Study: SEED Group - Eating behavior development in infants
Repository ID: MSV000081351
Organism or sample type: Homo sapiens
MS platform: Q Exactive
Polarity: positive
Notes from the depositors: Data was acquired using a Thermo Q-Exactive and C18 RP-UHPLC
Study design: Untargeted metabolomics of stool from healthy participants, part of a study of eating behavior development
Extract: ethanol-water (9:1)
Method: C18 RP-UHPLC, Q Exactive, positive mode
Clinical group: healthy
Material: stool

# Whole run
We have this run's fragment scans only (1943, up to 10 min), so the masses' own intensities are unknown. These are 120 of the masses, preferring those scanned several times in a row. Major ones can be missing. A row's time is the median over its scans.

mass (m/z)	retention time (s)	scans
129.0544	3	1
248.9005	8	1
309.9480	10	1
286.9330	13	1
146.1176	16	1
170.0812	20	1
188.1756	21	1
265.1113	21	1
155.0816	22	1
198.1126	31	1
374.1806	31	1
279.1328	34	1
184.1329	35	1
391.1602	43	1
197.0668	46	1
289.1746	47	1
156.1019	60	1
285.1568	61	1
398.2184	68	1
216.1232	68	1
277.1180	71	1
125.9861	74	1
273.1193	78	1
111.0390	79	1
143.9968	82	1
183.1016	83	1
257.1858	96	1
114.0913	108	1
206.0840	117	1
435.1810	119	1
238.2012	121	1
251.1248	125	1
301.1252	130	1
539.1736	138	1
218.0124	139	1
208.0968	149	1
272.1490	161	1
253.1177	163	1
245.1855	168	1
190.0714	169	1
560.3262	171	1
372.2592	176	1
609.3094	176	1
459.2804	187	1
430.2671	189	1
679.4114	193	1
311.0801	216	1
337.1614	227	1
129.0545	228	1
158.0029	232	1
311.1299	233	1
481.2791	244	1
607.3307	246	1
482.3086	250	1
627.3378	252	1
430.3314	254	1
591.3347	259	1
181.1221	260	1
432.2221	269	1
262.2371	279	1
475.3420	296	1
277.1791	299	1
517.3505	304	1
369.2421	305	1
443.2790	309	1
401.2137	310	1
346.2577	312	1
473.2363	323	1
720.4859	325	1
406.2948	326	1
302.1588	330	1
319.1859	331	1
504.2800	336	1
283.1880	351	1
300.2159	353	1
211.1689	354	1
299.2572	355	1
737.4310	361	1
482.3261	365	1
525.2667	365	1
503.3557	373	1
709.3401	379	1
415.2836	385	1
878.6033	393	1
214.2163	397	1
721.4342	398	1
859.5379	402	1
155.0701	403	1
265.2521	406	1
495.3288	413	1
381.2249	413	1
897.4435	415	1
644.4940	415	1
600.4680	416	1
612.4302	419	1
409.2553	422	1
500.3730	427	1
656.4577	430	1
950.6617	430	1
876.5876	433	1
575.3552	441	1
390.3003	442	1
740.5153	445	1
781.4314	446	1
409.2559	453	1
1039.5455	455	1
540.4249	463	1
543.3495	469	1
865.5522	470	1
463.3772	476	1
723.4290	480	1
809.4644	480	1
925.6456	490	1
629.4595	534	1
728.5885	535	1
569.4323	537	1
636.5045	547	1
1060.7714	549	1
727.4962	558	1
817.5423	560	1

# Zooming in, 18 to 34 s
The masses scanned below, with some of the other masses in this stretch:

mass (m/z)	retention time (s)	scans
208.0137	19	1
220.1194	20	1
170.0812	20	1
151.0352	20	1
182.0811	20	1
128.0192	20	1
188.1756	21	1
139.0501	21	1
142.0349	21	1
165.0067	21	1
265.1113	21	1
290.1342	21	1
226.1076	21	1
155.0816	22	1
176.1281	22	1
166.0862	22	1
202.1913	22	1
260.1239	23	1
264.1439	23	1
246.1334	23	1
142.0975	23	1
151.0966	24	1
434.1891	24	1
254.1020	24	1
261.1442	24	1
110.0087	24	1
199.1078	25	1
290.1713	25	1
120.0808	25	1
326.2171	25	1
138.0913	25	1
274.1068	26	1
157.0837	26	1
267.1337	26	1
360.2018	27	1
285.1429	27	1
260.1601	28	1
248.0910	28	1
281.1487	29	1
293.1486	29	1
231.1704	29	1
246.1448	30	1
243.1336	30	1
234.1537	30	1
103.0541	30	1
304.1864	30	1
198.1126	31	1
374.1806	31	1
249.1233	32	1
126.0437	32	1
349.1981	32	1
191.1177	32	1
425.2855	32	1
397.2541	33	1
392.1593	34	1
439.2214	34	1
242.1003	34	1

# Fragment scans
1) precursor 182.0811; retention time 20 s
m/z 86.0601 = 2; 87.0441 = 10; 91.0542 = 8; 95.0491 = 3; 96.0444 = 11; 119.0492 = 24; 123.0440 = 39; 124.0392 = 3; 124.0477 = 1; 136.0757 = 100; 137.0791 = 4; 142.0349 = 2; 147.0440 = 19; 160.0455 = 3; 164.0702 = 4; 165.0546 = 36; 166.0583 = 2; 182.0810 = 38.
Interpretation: Level 2: Tyrosine | C9H11NO3 | [M+H]+ | NC(Cc1ccc(O)cc1)C(=O)O.
Peak assignments:
  91.0542 C7H7+ (loss of C2H5NO3)
  95.0491 C6H7O+ (loss of C3H5NO2)
  119.0492 C8H7O+ (loss of CH5NO2)
  123.0440 C7H7O2+ (loss of C2H5NO)
  136.0757 C8H10NO+ (loss of CH2O2)
  147.0440 C9H7O2+ (loss of H2O + NH3)
  165.0546 C9H9O3+ (loss of NH3)
  182.0810 C9H12NO3+ (precursor)

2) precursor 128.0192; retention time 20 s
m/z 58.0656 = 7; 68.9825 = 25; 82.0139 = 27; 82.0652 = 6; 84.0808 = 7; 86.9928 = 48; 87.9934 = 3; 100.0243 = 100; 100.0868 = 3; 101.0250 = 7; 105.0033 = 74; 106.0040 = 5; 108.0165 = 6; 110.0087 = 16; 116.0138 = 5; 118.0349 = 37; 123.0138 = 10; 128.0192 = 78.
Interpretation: Likely magnesium adduct ion: MgC3H6NO3+. Confidence 0.73.

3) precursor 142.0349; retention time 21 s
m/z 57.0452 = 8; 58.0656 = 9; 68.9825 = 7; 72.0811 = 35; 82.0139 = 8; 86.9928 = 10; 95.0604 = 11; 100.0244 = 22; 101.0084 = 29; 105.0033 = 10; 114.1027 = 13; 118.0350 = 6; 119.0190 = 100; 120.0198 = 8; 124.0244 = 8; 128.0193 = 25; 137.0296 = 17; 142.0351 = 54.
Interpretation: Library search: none. Formula: undetermined. Mass differences fit C2H2O to 100.0244.

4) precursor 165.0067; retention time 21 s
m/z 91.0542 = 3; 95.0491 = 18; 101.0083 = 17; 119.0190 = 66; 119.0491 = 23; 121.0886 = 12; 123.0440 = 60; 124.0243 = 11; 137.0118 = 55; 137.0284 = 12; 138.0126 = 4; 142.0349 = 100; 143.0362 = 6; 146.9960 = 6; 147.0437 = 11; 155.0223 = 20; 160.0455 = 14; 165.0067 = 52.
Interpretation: Tentative composition C5H6KN2O2+. May be an in-source fragment. Some main peaks are unassigned, so the spectrum may be mixed.

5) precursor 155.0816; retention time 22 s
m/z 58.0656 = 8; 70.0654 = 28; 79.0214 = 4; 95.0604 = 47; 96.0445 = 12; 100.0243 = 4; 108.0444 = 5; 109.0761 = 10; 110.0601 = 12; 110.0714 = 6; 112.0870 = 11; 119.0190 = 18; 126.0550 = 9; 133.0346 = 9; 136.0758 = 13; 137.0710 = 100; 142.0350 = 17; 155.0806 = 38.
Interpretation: Likely formula C7H10N2O2 ([M+H]+, ion C7H11N2O2+). Confidence 0.81.
Peak assignments:
  58.0656 C3H8N+ (loss of C4H3NO2)
  70.0654 C4H8N+ (loss of C3H3NO2)
  95.0604 C5H7N2+ (loss of C2H4O2)
  96.0445 C5H6NO+ (loss of C2H5NO)
  108.0444 C6H6NO+ (loss of CH5NO)
  109.0761 C6H9N2+ (loss of CH2O2)
  110.0601 C6H8NO+ (loss of CH3NO)
  126.0550 C6H8NO2+ (loss of CH3N)
  137.0710 C7H9N2O+ (loss of H2O)
  155.0806 C7H11N2O2+ (precursor)

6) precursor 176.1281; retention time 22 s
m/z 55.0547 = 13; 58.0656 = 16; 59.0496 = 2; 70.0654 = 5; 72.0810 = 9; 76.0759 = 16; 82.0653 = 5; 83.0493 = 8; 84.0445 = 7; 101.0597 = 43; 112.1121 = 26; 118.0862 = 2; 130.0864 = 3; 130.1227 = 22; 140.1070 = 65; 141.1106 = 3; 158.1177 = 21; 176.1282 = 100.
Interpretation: [M+H]+ of C8H17NO3; best candidate, uncertain: 5-(2-hydroxypropylamino)pentanoic acid, CC(O)CNCCCCC(=O)O. Confidence 0.64.
Candidates for C8H17NO3 [M+H]+, with the chance of each:
  5-(2-hydroxypropylamino)pentanoic acid, CC(O)CNCCCCC(=O)O (64%)
  not listed (36%)
Peak assignments:
  55.0547 C4H7+
  58.0656 C3H8N+
  70.0654 C4H8N+
  72.0810 C4H10N+
  76.0759 C3H10NO+
  82.0653 C5H8N+
  83.0493 C5H7O+
  84.0445 C4H6NO+
  101.0597 C5H9O2+ (loss of C3H9NO)
  112.1121 C7H14N+ (loss of CH2O2 + H2O)
  130.0864 C6H12NO2+ (loss of C2H6O)
  130.1227 C7H16NO+ (loss of CH2O2)
  140.1070 C8H14NO+ (loss of 2 H2O)
  158.1177 C8H16NO2+ (loss of H2O)
  176.1282 C8H18NO3+ (precursor)

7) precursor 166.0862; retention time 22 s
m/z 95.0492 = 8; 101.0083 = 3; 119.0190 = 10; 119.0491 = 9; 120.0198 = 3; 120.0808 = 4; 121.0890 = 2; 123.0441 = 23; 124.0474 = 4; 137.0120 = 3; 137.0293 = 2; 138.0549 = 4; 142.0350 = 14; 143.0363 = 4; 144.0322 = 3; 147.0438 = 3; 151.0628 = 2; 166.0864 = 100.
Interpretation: Likely formula C9H11NO2 ([M+H]+, ion C9H12NO2+). Confidence 0.85.
Candidates, with the chance of each:
  Corbadrine, CC(N)C(O)c1ccc(O)c(O)c1 as [M+H-H2O]+ (11%)
  7-(aminomethyl)bicyclo[4.2.0]octa-1,3,5-triene-3,4-diol, NCC1Cc2cc(O)c(O)cc21 as [M+H]+ (3%)
  not listed (86%)
Peak assignments:
  95.0492 C6H7O+ (loss of C3H5NO)
  119.0491 C8H7O+ (loss of CH5NO)
  120.0808 C8H10N+ (loss of CH2O2)
  123.0441 C7H7O2+ (loss of C2H5N)
  138.0549 C7H8NO2+ (loss of C2H4)
  166.0864 C9H12NO2+ (precursor)

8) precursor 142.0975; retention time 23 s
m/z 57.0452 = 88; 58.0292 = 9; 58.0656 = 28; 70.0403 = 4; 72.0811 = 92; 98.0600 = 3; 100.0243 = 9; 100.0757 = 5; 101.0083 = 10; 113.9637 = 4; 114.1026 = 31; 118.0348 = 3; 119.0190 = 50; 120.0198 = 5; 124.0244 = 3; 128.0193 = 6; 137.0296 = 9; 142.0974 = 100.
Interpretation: Likely formula C6H11N3O ([M+H]+, ion C6H12N3O+). Confidence 0.82.
Candidates for C6H11N3O [M+H]+, with the chance of each:
  2-imino-1,5,5-trimethylimidazolidin-4-one, CN1C(=N)NC(=O)C1(C)C (13%)
  not listed (87%)
Peak assignments:
  57.0452 C2H5N2+ (loss of C4H7NO)
  58.0292 C2H4NO+ (loss of C4H8N2)
  58.0656 C3H8N+ (loss of C3H4N2O)
  72.0811 C4H10N+ (loss of C2H2N2O)
  100.0757 C5H10NO+ (loss of CH2N2)
  114.1026 C5H12N3+ (loss of CO)
  142.0974 C6H12N3O+ (precursor)

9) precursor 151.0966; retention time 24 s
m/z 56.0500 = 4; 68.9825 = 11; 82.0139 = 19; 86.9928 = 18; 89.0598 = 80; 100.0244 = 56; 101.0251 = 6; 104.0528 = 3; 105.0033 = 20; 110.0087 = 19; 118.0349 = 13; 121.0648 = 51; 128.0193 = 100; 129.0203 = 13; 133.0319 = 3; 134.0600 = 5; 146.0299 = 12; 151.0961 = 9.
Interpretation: The ion is C6H15O4+. Some main peaks are unassigned, so the spectrum may be mixed.

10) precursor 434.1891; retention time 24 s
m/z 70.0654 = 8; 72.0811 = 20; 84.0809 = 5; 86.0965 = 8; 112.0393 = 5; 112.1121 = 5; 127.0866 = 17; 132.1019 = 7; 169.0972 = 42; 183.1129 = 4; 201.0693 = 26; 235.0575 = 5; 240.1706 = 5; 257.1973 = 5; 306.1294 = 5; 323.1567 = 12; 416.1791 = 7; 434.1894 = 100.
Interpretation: Likely formula C17H31N5O4S2 ([M+H]+, ion C17H32N5O4S2+). Confidence 0.86.
Peak assignments:
  70.0654 C4H8N+
  72.0811 C4H10N+
  84.0809 C5H10N+
  86.0965 C5H12N+
  112.0393 C5H6NO2+
  112.1121 C7H14N+
  127.0866 C6H11N2O+
  132.1019 C6H14NO2+
  169.0972 C8H13N2O2+
  183.1129 C9H15N2O2+
  240.1706 C12H22N3O2+
  257.1973 C12H25N4O2+
  306.1294 C12H24N3O2S2+
  323.1567 C12H27N4O2S2+
  416.1791 C17H30N5O3S2+ (loss of H2O)
  434.1894 C17H32N5O4S2+ (precursor)

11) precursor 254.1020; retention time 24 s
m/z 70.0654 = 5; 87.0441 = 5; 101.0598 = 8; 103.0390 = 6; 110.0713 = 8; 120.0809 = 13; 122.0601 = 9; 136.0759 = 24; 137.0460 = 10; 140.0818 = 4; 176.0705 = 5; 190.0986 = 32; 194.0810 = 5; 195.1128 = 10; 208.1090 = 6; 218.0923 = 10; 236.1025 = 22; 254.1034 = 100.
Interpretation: Tentative composition C12H16NO5+.

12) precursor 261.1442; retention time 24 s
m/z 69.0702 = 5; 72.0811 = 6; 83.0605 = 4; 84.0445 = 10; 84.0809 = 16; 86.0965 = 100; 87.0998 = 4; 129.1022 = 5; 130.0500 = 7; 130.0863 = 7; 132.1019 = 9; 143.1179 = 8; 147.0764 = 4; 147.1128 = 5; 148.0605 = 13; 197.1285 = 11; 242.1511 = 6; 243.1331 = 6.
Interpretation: Likely formula C11H20N2O5 ([M+H]+, ion C11H21N2O5+). Confidence 0.93. Likely class: Carboxylic acids and derivatives. This scan alone may not settle the call.
Candidates for C11H20N2O5 [M+H]+, with the chance of each:
  Glu-Leu, CC(C)CC(NC(=O)C(N)CCC(=O)O)C(=O)O (17%)
  glutamylisoleucine, CCC(C)C(NC(=O)C(N)CCC(=O)O)C(=O)O (9%)
  not listed (74%)
Peak assignments:
  69.0702 C5H9+
  72.0811 C4H10N+
  84.0445 C4H6NO+
  84.0809 C5H10N+
  86.0965 C5H12N+
  129.1022 C6H13N2O+
  130.0500 C5H8NO3+
  130.0863 C6H12NO2+
  132.1019 C6H14NO2+
  143.1179 C7H15N2O+
  147.0764 C5H11N2O3+
  147.1128 C6H15N2O2+
  148.0605 C5H10NO4+
  197.1285 C10H17N2O2+ (loss of CH2O2 + H2O)
  243.1331 C11H19N2O4+ (loss of H2O)

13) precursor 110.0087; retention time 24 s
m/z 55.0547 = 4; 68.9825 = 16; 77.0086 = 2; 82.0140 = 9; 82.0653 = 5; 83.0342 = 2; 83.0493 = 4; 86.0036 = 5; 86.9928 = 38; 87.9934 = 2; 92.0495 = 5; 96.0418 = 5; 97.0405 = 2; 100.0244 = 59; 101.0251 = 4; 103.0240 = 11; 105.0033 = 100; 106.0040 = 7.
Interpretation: Likely magnesium adduct ion: MgC3H4NO2+. Confidence 0.96.

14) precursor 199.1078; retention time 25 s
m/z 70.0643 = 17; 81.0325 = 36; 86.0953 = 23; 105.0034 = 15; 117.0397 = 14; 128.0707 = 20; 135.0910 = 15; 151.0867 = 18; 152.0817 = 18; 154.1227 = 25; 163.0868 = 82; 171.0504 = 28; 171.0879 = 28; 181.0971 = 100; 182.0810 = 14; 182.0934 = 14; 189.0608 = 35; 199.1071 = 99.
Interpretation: Comes out with scan 1, and the two masses fit one molecule, C9H11NO3, as [M+H]+ there and [M+NH4]+ here. The ion is then C9H15N2O3+.
Candidates for C9H14N2O3 [M+H]+, with the chance of each:
  2-Methyl-3-(2',3',4'-trihydroxybutyl)pyrazine, Cc1nccnc1CC(O)C(O)CO (8%)
  4-(6-methylpyrazin-2-yl)butane-1,2,3-triol, Cc1cncc(CC(O)C(O)CO)n1 (4%)
  not listed (88%)
Peak assignments:
  70.0643 C4H8N+
  128.0707 C6H10NO2+ (loss of C3H5NO)
  135.0910 C8H11N2+ (loss of CH2O2 + H2O)
  151.0867 C8H11N2O+ (loss of CH4O2)
  163.0868 C9H11N2O+ (loss of 2 H2O)
  181.0971 C9H13N2O2+ (loss of H2O)
  182.0810 C9H12NO3+ (loss of NH3)
  199.1071 C9H15N2O3+ (precursor)

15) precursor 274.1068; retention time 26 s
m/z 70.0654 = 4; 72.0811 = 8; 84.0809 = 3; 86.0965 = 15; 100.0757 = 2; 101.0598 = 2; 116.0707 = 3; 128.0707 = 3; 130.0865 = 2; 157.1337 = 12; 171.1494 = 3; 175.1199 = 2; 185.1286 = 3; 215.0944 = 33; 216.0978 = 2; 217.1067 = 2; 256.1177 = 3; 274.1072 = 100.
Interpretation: Tentative composition C15H16NO4+. Confidence 0.57.
Peak assignments:
  70.0654 C4H8N+
  72.0811 C4H10N+
  84.0809 C5H10N+
  100.0757 C5H10NO+
  101.0598 C5H9O2+
  116.0707 C5H10NO2+
  128.0707 C6H10NO2+
  215.0944 C13H13NO2+•
  274.1072 C15H16NO4+ (precursor)

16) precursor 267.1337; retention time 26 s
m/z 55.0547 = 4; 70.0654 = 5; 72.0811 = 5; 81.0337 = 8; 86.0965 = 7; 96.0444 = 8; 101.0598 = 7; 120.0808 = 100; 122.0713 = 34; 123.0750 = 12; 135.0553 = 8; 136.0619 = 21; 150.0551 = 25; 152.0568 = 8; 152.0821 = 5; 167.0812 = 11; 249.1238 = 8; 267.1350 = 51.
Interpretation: Tentative composition C13H19N2O4+. Confidence 0.57.
Peak assignments:
  55.0547 C4H7+
  70.0654 C4H8N+
  72.0811 C4H10N+
  81.0337 C5H5O+
  86.0965 C5H12N+
  96.0444 C5H6NO+
  101.0598 C5H9O2+
  120.0808 C8H10N+
  135.0553 C7H7N2O+
  150.0551 C8H8NO2+
  167.0812 C8H11N2O2+
  249.1238 C13H17N2O3+ (loss of H2O)
  267.1350 C13H19N2O4+ (precursor)

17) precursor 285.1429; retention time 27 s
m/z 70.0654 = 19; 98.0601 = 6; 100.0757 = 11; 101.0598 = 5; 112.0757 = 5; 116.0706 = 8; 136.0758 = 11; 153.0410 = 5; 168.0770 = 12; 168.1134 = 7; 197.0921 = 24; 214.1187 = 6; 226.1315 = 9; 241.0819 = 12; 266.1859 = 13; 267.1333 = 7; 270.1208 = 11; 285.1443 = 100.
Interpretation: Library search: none. Formula: undetermined. Mass differences fit H2O to 267.1333. By mass alone: 136.0758 C8H10NO+, 116.0706 C5H10NO2+, 101.0598 C5H9O2+, 98.0601 C5H8NO+, 70.0654 C4H8N+.

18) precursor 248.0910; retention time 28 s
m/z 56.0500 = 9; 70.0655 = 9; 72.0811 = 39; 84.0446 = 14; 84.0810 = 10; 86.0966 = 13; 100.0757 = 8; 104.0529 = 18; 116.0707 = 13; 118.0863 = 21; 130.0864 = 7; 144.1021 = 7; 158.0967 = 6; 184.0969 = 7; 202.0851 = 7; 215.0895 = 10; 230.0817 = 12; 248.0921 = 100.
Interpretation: The ion is C13H14NO4+.

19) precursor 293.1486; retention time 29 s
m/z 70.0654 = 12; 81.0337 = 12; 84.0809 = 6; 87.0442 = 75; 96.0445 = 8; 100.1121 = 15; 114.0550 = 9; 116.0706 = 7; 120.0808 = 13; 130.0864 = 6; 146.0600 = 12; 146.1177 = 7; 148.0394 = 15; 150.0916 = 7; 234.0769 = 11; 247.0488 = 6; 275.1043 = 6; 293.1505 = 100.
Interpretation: Tentative composition C15H21N2O4+. Confidence 0.59.
Peak assignments:
  70.0654 C4H8N+
  81.0337 C5H5O+
  84.0809 C5H10N+
  87.0442 C4H7O2+
  96.0445 C5H6NO+
  100.1121 C6H14N+
  114.0550 C5H8NO2+
  116.0706 C5H10NO2+
  120.0808 C8H10N+
  130.0864 C6H12NO2+
  146.0600 C9H8NO+
  146.1177 C7H16NO2+
  148.0394 C8H6NO2+
  150.0916 C9H12NO+
  234.0769 C12H12NO4+ (loss of C3H9N)
  293.1505 C15H21N2O4+ (precursor)

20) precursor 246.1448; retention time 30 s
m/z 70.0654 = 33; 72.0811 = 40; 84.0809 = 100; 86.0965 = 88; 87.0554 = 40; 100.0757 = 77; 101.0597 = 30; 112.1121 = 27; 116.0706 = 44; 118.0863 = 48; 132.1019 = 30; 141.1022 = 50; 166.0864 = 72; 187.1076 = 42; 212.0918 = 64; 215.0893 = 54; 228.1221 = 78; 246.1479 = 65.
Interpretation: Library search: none. Formula: undetermined. By mass alone: 132.1019 C6H14NO2+, 118.0863 C5H12NO2+, 116.0706 C5H10NO2+, 112.1121 C7H14N+, 101.0597 C5H9O2+, 87.0554 C3H7N2O+, 86.0965 C5H12N+, 84.0809 C5H10N+, 72.0811 C4H10N+, 70.0654 C4H8N+.

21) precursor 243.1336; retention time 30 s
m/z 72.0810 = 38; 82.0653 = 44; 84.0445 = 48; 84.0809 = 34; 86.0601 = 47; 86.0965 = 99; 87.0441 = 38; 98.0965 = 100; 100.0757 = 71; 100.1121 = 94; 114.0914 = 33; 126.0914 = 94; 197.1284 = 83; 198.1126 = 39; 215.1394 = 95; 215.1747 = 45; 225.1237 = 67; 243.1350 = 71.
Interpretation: The ion is C11H19N2O4+. Confidence 0.99.
Peak assignments:
  72.0810 C4H10N+
  82.0653 C5H8N+
  84.0445 C4H6NO+
  84.0809 C5H10N+
  86.0601 C4H8NO+
  86.0965 C5H12N+
  87.0441 C4H7O2+
  98.0965 C6H12N+
  100.0757 C5H10NO+
  100.1121 C6H14N+
  114.0914 C6H12NO+
  126.0914 C7H12NO+
  197.1284 C10H17N2O2+ (loss of CH2O2)
  198.1126 C10H16NO3+ (loss of CH3NO)
  215.1394 C10H19N2O3+ (loss of CO)
  225.1237 C11H17N2O3+ (loss of H2O)
  243.1350 C11H19N2O4+ (precursor)

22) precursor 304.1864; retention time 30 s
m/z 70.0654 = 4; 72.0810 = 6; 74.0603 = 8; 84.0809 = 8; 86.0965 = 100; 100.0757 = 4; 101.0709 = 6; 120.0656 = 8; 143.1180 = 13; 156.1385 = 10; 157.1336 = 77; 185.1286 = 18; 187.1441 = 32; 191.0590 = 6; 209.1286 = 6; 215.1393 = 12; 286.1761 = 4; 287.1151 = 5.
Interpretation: Likely formula C13H25N3O5 ([M+H]+, ion C13H26N3O5+). Confidence 0.97.
Candidates for C13H25N3O5 [M+H]+, with the chance of each:
  Ile-Ala-Thr, CCC(C)C(N)C(=O)NC(C)C(=O)NC(C(=O)O)C(C)O (24%)
  Leu-Ala-Thr, CC(C)CC(N)C(=O)NC(C)C(=O)NC(C(=O)O)C(C)O (6%)
  not listed (70%)
Peak assignments:
  70.0654 C4H8N+
  72.0810 C4H10N+
  74.0603 C3H8NO+
  84.0809 C5H10N+
  86.0965 C5H12N+
  100.0757 C5H10NO+
  101.0709 C4H9N2O+
  120.0656 C4H10NO3+
  143.1180 C7H15N2O+
  156.1385 C9H18NO+
  157.1336 C8H17N2O+
  185.1286 C9H17N2O2+
  187.1441 C9H19N2O2+
  209.1286 C11H17N2O2+
  215.1393 C10H19N2O3+ (loss of C3H7NO2)
  286.1761 C13H24N3O4+ (loss of H2O)

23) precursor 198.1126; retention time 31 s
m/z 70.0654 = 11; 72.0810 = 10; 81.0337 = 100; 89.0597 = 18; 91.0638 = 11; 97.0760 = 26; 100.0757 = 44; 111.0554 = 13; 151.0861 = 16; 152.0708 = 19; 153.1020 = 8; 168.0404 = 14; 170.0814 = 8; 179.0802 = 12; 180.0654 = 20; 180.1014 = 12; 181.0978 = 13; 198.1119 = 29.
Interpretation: The ion is C10H16NO3+. Confidence 0.99.
Peak assignments:
  70.0654 C4H8N+
  72.0810 C4H10N+
  81.0337 C5H5O+
  89.0597 C4H9O2+
  100.0757 C5H10NO+ (loss of C5H6O2)
  152.0708 C8H10NO2+ (loss of C2H6O)
  170.0814 C8H12NO3+ (loss of C2H4)
  180.1014 C10H14NO2+ (loss of H2O)
  198.1119 C10H16NO3+ (precursor)

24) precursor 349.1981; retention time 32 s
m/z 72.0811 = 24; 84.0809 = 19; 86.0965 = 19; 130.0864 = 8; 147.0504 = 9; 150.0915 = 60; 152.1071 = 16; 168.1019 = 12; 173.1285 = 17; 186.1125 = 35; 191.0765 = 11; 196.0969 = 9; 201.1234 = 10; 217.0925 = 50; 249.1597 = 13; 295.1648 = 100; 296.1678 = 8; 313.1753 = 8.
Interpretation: Likely formula C15H28N2O7 ([M+H]+, ion C15H29N2O7+). Confidence 0.91. Likely class: Carboxylic acids and derivatives.
Peak assignments:
  72.0811 C4H10N+
  84.0809 C5H10N+
  86.0965 C5H12N+
  130.0864 C6H12NO2+
  150.0915 C9H12NO+
  152.1071 C9H14NO+
  168.1019 C9H14NO2+
  173.1285 C8H17N2O2+
  186.1125 C9H16NO3+
  201.1234 C9H17N2O3+
  249.1597 C14H21N2O2+
  295.1648 C15H23N2O4+ (loss of 3 H2O)
  313.1753 C15H25N2O5+ (loss of 2 H2O)

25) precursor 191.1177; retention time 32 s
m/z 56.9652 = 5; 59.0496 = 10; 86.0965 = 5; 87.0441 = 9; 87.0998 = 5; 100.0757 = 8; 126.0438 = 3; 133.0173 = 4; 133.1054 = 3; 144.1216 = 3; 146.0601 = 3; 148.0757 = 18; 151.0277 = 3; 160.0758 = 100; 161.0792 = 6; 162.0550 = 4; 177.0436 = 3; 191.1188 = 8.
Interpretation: Likely N-Methylserotonin, CNCCc1c[nH]c2ccc(O)cc12 (C11H14N2O, [M+H]+). Confidence 0.73.
Candidates for C11H14N2O [M+H]+, with the chance of each:
  N-Methylserotonin, CNCCc1c[nH]c2ccc(O)cc12 (73%)
  not listed (27%)
Peak assignments:
  59.0496 C3H7O+
  86.0965 C5H12N+
  100.0757 C5H10NO+ (loss of C6H5N)
  148.0757 C9H10NO+ (loss of C2H5N)
  160.0758 C10H10NO+ (loss of CH5N)
  191.1188 C11H15N2O+ (precursor)

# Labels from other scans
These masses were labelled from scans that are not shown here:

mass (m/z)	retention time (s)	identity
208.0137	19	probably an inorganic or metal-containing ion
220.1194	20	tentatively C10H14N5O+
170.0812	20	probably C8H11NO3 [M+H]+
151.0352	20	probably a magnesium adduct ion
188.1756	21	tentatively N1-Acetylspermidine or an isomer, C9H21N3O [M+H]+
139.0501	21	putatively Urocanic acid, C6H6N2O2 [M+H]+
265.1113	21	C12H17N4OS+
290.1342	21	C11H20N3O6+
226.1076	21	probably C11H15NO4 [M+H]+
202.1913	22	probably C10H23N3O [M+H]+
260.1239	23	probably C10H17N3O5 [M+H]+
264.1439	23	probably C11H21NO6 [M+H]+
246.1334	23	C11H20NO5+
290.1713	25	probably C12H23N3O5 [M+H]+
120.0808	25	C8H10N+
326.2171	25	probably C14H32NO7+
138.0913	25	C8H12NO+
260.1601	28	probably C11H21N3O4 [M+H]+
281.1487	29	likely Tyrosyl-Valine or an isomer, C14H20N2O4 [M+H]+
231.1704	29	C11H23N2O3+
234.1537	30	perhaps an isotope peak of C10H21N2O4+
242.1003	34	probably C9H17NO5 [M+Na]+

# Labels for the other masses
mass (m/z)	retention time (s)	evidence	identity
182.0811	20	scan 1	putatively Tyrosine, C9H11NO3 [M+H]+
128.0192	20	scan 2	probably a magnesium adduct ion
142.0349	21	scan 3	unassigned
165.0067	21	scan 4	tentatively C5H6KN2O2+ (the spectrum may be mixed)
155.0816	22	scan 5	probably C7H10N2O2 [M+H]+
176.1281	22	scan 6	tentatively 5-(2-hydroxypropylamino)pentanoic acid, C8H17NO3 [M+H]+
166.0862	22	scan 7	probably C9H11NO2 [M+H]+
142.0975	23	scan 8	probably C6H11N3O [M+H]+
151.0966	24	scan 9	probably C6H15O4+ (the spectrum may be mixed)
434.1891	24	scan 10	probably C17H31N5O4S2 [M+H]+
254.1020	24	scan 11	tentatively C12H16NO5+
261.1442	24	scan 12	probably C11H20N2O5 [M+H]+
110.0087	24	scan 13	probably a magnesium adduct ion
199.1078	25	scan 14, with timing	probably [M+NH4]+ of the molecule that gives 182.0811 (putatively Tyrosine)
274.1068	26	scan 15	tentatively C15H16NO4+
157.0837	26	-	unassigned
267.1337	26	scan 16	tentatively C13H19N2O4+
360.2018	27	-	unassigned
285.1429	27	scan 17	unassigned
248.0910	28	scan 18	probably C13H14NO4+
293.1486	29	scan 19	tentatively C15H21N2O4+
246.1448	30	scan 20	unassigned
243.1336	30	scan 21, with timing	probably [M+H-NH3]+ of the molecule that gives 260.1601 (C11H21N3O4)
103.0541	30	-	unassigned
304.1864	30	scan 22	probably C13H25N3O5 [M+H]+
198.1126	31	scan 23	C10H16NO3+
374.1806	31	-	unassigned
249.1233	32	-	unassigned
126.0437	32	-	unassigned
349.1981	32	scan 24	probably C15H28N2O7 [M+H]+
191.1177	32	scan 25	likely N-Methylserotonin, C11H14N2O [M+H]+
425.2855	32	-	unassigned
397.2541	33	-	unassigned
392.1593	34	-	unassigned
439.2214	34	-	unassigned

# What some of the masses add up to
- At 20 s, 2 masses probably come from one molecule, putatively Tyrosine (C9H11NO3): 182.0811 [M+H]+ and 199.1078 [M+NH4]+.
- At 28 s, 2 masses probably come from one molecule, C11H21N3O4: 260.1601 [M+H]+ and 243.1336 [M+H-NH3]+.